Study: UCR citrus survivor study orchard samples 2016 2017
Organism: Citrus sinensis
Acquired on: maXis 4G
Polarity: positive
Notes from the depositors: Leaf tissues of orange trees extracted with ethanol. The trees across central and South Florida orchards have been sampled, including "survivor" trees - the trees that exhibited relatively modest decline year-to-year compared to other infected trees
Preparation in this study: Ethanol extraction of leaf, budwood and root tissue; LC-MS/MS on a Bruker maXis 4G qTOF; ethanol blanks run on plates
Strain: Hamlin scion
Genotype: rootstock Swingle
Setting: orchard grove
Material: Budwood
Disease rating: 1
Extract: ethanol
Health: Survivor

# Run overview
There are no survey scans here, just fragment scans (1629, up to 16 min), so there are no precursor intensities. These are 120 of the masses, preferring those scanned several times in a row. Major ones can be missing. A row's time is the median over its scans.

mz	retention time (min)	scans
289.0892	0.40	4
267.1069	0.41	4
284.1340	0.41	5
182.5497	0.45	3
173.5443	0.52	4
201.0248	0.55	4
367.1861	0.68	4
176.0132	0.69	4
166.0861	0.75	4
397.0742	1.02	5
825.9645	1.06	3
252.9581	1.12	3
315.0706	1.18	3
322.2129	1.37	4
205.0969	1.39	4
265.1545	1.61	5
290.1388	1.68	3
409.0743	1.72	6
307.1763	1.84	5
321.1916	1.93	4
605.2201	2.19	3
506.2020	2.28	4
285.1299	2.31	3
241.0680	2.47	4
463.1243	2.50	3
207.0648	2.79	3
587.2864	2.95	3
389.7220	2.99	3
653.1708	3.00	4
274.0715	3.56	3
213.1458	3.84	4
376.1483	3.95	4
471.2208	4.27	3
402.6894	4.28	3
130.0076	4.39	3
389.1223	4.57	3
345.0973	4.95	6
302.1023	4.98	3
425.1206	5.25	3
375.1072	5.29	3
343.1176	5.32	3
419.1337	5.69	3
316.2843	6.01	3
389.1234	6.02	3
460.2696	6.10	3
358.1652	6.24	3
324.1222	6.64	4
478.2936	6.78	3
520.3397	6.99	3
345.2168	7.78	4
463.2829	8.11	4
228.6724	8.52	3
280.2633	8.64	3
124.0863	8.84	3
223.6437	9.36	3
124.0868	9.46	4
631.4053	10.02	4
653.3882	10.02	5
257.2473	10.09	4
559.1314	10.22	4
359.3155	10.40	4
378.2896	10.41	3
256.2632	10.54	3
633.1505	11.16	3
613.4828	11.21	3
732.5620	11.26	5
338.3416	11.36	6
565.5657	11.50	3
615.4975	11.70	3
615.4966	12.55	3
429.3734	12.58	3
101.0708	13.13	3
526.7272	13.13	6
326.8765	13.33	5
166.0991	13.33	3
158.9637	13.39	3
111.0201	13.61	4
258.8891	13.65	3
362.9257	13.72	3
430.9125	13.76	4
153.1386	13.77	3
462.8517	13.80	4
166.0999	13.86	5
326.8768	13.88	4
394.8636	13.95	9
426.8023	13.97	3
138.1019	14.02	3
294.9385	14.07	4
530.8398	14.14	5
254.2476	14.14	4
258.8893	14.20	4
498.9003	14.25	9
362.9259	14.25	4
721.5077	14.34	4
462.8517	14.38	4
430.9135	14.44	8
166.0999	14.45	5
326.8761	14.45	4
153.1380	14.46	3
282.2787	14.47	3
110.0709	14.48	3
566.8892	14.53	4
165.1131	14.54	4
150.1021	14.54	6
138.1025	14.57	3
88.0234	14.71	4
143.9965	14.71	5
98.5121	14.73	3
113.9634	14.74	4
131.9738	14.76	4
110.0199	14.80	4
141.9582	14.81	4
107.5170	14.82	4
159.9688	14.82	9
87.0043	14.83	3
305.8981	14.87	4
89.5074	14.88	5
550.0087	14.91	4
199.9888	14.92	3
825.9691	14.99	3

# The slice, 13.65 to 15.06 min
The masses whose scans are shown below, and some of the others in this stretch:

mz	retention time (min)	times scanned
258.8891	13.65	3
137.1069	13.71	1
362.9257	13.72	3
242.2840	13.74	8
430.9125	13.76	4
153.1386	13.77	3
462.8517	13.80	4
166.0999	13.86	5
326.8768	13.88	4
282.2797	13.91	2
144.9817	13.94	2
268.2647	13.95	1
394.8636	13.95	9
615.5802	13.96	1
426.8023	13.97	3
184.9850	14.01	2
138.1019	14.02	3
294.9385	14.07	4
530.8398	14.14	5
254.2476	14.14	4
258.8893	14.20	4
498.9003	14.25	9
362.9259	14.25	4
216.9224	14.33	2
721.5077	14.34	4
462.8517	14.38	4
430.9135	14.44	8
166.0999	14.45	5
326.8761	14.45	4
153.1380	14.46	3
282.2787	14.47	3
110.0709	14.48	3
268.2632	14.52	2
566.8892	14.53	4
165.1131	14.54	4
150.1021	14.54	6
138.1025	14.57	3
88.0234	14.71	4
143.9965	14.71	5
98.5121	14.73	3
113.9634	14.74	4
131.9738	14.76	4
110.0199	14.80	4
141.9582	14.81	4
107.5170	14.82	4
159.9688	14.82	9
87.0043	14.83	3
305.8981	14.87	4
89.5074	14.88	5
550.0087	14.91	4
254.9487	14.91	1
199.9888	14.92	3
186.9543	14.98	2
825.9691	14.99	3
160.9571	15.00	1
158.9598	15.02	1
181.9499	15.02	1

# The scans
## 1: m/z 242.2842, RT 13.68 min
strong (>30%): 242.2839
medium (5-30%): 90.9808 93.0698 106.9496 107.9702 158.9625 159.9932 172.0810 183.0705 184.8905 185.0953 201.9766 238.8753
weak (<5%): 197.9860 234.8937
Ion formula probably C16H36N+.

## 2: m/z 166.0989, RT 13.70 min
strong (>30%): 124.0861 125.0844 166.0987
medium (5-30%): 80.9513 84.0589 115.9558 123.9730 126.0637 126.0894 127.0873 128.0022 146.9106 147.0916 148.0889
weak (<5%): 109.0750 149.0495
Ion formula probably C8H12N3O+. A better scan would help confirm this.

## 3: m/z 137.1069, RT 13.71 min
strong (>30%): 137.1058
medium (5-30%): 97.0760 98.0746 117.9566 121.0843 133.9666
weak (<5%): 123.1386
Ion formula probably C8H13N2+.

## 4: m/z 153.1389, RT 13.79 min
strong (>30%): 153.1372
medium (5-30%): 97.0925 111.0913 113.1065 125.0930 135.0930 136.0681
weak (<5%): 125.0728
Ion formula probably C9H17N2+. A better scan would help confirm this.

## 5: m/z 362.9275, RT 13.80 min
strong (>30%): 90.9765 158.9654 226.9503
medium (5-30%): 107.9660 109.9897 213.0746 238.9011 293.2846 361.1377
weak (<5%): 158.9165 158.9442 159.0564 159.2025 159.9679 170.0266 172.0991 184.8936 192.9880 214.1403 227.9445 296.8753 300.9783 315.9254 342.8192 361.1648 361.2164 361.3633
Likely salt cluster ion.

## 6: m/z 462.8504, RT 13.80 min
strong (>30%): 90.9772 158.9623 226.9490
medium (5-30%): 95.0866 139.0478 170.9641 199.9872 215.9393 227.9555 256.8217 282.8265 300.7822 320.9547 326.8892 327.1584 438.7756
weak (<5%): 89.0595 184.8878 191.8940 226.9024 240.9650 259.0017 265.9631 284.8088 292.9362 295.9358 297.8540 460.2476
Ion formula probably C17H7BrCl2KO4+. A better scan would help confirm this.

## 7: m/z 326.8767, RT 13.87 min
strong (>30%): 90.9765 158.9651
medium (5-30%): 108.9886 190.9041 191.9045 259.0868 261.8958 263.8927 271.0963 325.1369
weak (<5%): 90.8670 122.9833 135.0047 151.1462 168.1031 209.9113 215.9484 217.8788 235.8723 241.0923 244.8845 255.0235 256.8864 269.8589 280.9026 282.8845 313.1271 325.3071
Likely inorganic or metal-containing ion.

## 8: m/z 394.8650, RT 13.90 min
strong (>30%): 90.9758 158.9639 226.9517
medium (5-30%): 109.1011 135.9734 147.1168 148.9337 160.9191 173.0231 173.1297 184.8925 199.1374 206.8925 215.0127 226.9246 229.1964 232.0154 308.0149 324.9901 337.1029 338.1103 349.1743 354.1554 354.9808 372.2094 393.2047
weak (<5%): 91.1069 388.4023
Likely salt cluster ion: C3H7O8Cl2Na5K+. A better scan would help confirm this.

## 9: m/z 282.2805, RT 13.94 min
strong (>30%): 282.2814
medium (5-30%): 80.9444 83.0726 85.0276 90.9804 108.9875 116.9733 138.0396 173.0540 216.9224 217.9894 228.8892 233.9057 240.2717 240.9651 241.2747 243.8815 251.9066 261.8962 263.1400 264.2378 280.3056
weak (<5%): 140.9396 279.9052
Ion formula probably C18H36NO+. A better scan would help confirm this.

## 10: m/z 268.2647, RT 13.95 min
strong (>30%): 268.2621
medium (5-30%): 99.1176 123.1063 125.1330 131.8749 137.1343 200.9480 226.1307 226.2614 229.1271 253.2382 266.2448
Ion formula probably C17H34NO+. A better scan would help confirm this.

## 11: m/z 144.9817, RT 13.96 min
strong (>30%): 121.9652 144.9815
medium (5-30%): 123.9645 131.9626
Likely inorganic or metal-containing ion.

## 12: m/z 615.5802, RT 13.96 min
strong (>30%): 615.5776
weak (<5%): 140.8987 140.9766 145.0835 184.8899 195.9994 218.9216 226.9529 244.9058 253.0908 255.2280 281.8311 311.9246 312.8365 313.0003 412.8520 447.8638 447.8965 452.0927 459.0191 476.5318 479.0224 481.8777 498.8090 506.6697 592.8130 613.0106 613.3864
Ion formula C38H76N2NaO2+; adduct and structure open. This ion alone may not settle the call.

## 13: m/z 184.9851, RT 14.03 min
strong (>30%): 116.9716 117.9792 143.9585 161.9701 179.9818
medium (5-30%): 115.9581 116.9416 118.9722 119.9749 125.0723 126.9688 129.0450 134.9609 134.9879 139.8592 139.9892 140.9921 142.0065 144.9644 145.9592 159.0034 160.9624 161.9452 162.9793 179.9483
Likely inorganic or metal-containing ion.

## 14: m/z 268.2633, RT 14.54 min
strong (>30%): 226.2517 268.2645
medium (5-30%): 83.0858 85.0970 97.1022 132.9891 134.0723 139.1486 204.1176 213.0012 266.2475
Ion formula C17H34NO+; adduct and structure open.
Peak assignments:
83.0858 C6H11+
97.1022 C7H13+
139.1486 C10H19+
226.2517 C15H32N+
268.2645 precursor

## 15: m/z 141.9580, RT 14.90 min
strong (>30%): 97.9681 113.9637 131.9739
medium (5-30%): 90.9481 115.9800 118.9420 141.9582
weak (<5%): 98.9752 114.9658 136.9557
Likely inorganic or metal-containing ion.

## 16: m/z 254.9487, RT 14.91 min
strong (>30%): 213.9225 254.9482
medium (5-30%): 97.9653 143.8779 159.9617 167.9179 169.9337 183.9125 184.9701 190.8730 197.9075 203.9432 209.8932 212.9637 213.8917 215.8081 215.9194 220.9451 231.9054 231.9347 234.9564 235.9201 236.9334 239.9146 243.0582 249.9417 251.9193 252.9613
Ion formula probably C7H6Cl3N2O2+. Some main peaks are unassigned, so the spectrum may be mixed.

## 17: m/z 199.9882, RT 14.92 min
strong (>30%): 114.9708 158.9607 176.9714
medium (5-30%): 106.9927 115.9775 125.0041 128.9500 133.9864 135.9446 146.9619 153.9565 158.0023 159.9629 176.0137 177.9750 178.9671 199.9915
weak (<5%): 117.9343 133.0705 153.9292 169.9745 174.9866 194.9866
Likely inorganic or metal-containing ion.

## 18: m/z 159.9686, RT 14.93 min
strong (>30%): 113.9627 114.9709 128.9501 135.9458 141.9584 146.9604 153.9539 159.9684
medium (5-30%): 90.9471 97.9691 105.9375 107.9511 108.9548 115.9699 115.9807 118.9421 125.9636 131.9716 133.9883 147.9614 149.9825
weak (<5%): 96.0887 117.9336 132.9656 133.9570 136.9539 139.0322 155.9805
Likely inorganic or metal-containing ion.

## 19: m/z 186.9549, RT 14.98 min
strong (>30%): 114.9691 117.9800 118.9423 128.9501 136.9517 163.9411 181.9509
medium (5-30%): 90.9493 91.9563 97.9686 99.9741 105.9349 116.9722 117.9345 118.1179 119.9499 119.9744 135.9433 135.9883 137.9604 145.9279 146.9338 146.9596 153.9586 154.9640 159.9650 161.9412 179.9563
Likely inorganic or metal-containing ion.

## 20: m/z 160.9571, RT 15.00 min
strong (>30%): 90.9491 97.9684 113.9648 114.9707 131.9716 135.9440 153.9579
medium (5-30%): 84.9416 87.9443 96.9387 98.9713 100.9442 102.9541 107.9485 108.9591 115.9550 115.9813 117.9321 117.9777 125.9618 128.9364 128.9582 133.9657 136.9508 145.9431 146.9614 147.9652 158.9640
Ion formula probably C5H2KN2S+. Some main peaks are unassigned, so the spectrum may be mixed.

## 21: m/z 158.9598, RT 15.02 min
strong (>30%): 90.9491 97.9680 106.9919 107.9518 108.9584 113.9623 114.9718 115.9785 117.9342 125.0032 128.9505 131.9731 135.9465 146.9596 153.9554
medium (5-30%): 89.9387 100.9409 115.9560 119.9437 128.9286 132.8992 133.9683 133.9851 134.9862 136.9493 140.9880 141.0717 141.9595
Likely inorganic or metal-containing ion.

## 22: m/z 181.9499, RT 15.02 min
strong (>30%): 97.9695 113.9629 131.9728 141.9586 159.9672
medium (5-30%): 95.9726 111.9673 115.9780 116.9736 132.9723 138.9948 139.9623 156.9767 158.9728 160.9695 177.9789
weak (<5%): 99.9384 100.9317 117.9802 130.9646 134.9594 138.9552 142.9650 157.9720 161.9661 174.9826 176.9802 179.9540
Likely inorganic or metal-containing ion.

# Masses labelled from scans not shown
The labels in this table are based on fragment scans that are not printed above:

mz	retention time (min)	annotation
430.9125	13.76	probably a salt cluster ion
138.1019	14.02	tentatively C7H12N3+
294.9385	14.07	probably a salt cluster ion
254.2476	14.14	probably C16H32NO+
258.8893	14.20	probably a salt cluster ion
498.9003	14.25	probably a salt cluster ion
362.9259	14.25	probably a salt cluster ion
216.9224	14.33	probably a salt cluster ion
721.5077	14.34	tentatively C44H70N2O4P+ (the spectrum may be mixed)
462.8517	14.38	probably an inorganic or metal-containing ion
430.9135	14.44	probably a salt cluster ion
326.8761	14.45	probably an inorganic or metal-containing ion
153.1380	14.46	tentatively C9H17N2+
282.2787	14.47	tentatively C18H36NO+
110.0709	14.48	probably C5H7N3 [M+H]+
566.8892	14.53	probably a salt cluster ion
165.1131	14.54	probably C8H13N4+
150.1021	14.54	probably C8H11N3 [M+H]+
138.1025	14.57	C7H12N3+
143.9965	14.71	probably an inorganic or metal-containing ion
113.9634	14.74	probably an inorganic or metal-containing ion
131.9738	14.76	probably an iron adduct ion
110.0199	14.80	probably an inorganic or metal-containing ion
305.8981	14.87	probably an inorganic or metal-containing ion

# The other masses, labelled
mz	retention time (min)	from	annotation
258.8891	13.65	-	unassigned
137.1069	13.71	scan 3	tentatively C8H13N2+
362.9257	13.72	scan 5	probably a salt cluster ion
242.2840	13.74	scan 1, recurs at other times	tentatively C16H36N+ (perhaps background, or a peak's tail)
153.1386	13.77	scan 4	tentatively C9H17N2+
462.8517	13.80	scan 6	tentatively C17H7BrCl2KO4+
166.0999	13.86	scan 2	tentatively C8H12N3O+
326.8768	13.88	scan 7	probably an inorganic or metal-containing ion
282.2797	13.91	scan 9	tentatively C18H36NO+
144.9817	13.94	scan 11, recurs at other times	probably an inorganic or metal-containing ion (perhaps background, or a peak's tail)
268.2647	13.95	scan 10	tentatively C17H34NO+
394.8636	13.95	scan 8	probably a salt cluster ion
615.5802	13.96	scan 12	probably C38H76N2NaO2+
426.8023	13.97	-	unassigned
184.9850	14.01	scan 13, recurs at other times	probably an inorganic or metal-containing ion (perhaps background, or a peak's tail)
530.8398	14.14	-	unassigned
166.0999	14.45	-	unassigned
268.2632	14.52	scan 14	C17H34NO+
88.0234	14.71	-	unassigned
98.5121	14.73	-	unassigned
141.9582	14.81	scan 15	probably an inorganic or metal-containing ion
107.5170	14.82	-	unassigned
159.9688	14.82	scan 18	probably an inorganic or metal-containing ion
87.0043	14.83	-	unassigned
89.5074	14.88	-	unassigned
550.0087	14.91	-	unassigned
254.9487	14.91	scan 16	tentatively C7H6Cl3N2O2+ (the spectrum may be mixed)
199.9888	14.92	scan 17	probably an inorganic or metal-containing ion
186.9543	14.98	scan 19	probably an inorganic or metal-containing ion
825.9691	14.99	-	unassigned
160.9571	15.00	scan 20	tentatively C5H2KN2S+ (the spectrum may be mixed)
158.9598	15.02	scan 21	probably an inorganic or metal-containing ion
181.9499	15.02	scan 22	probably an inorganic or metal-containing ion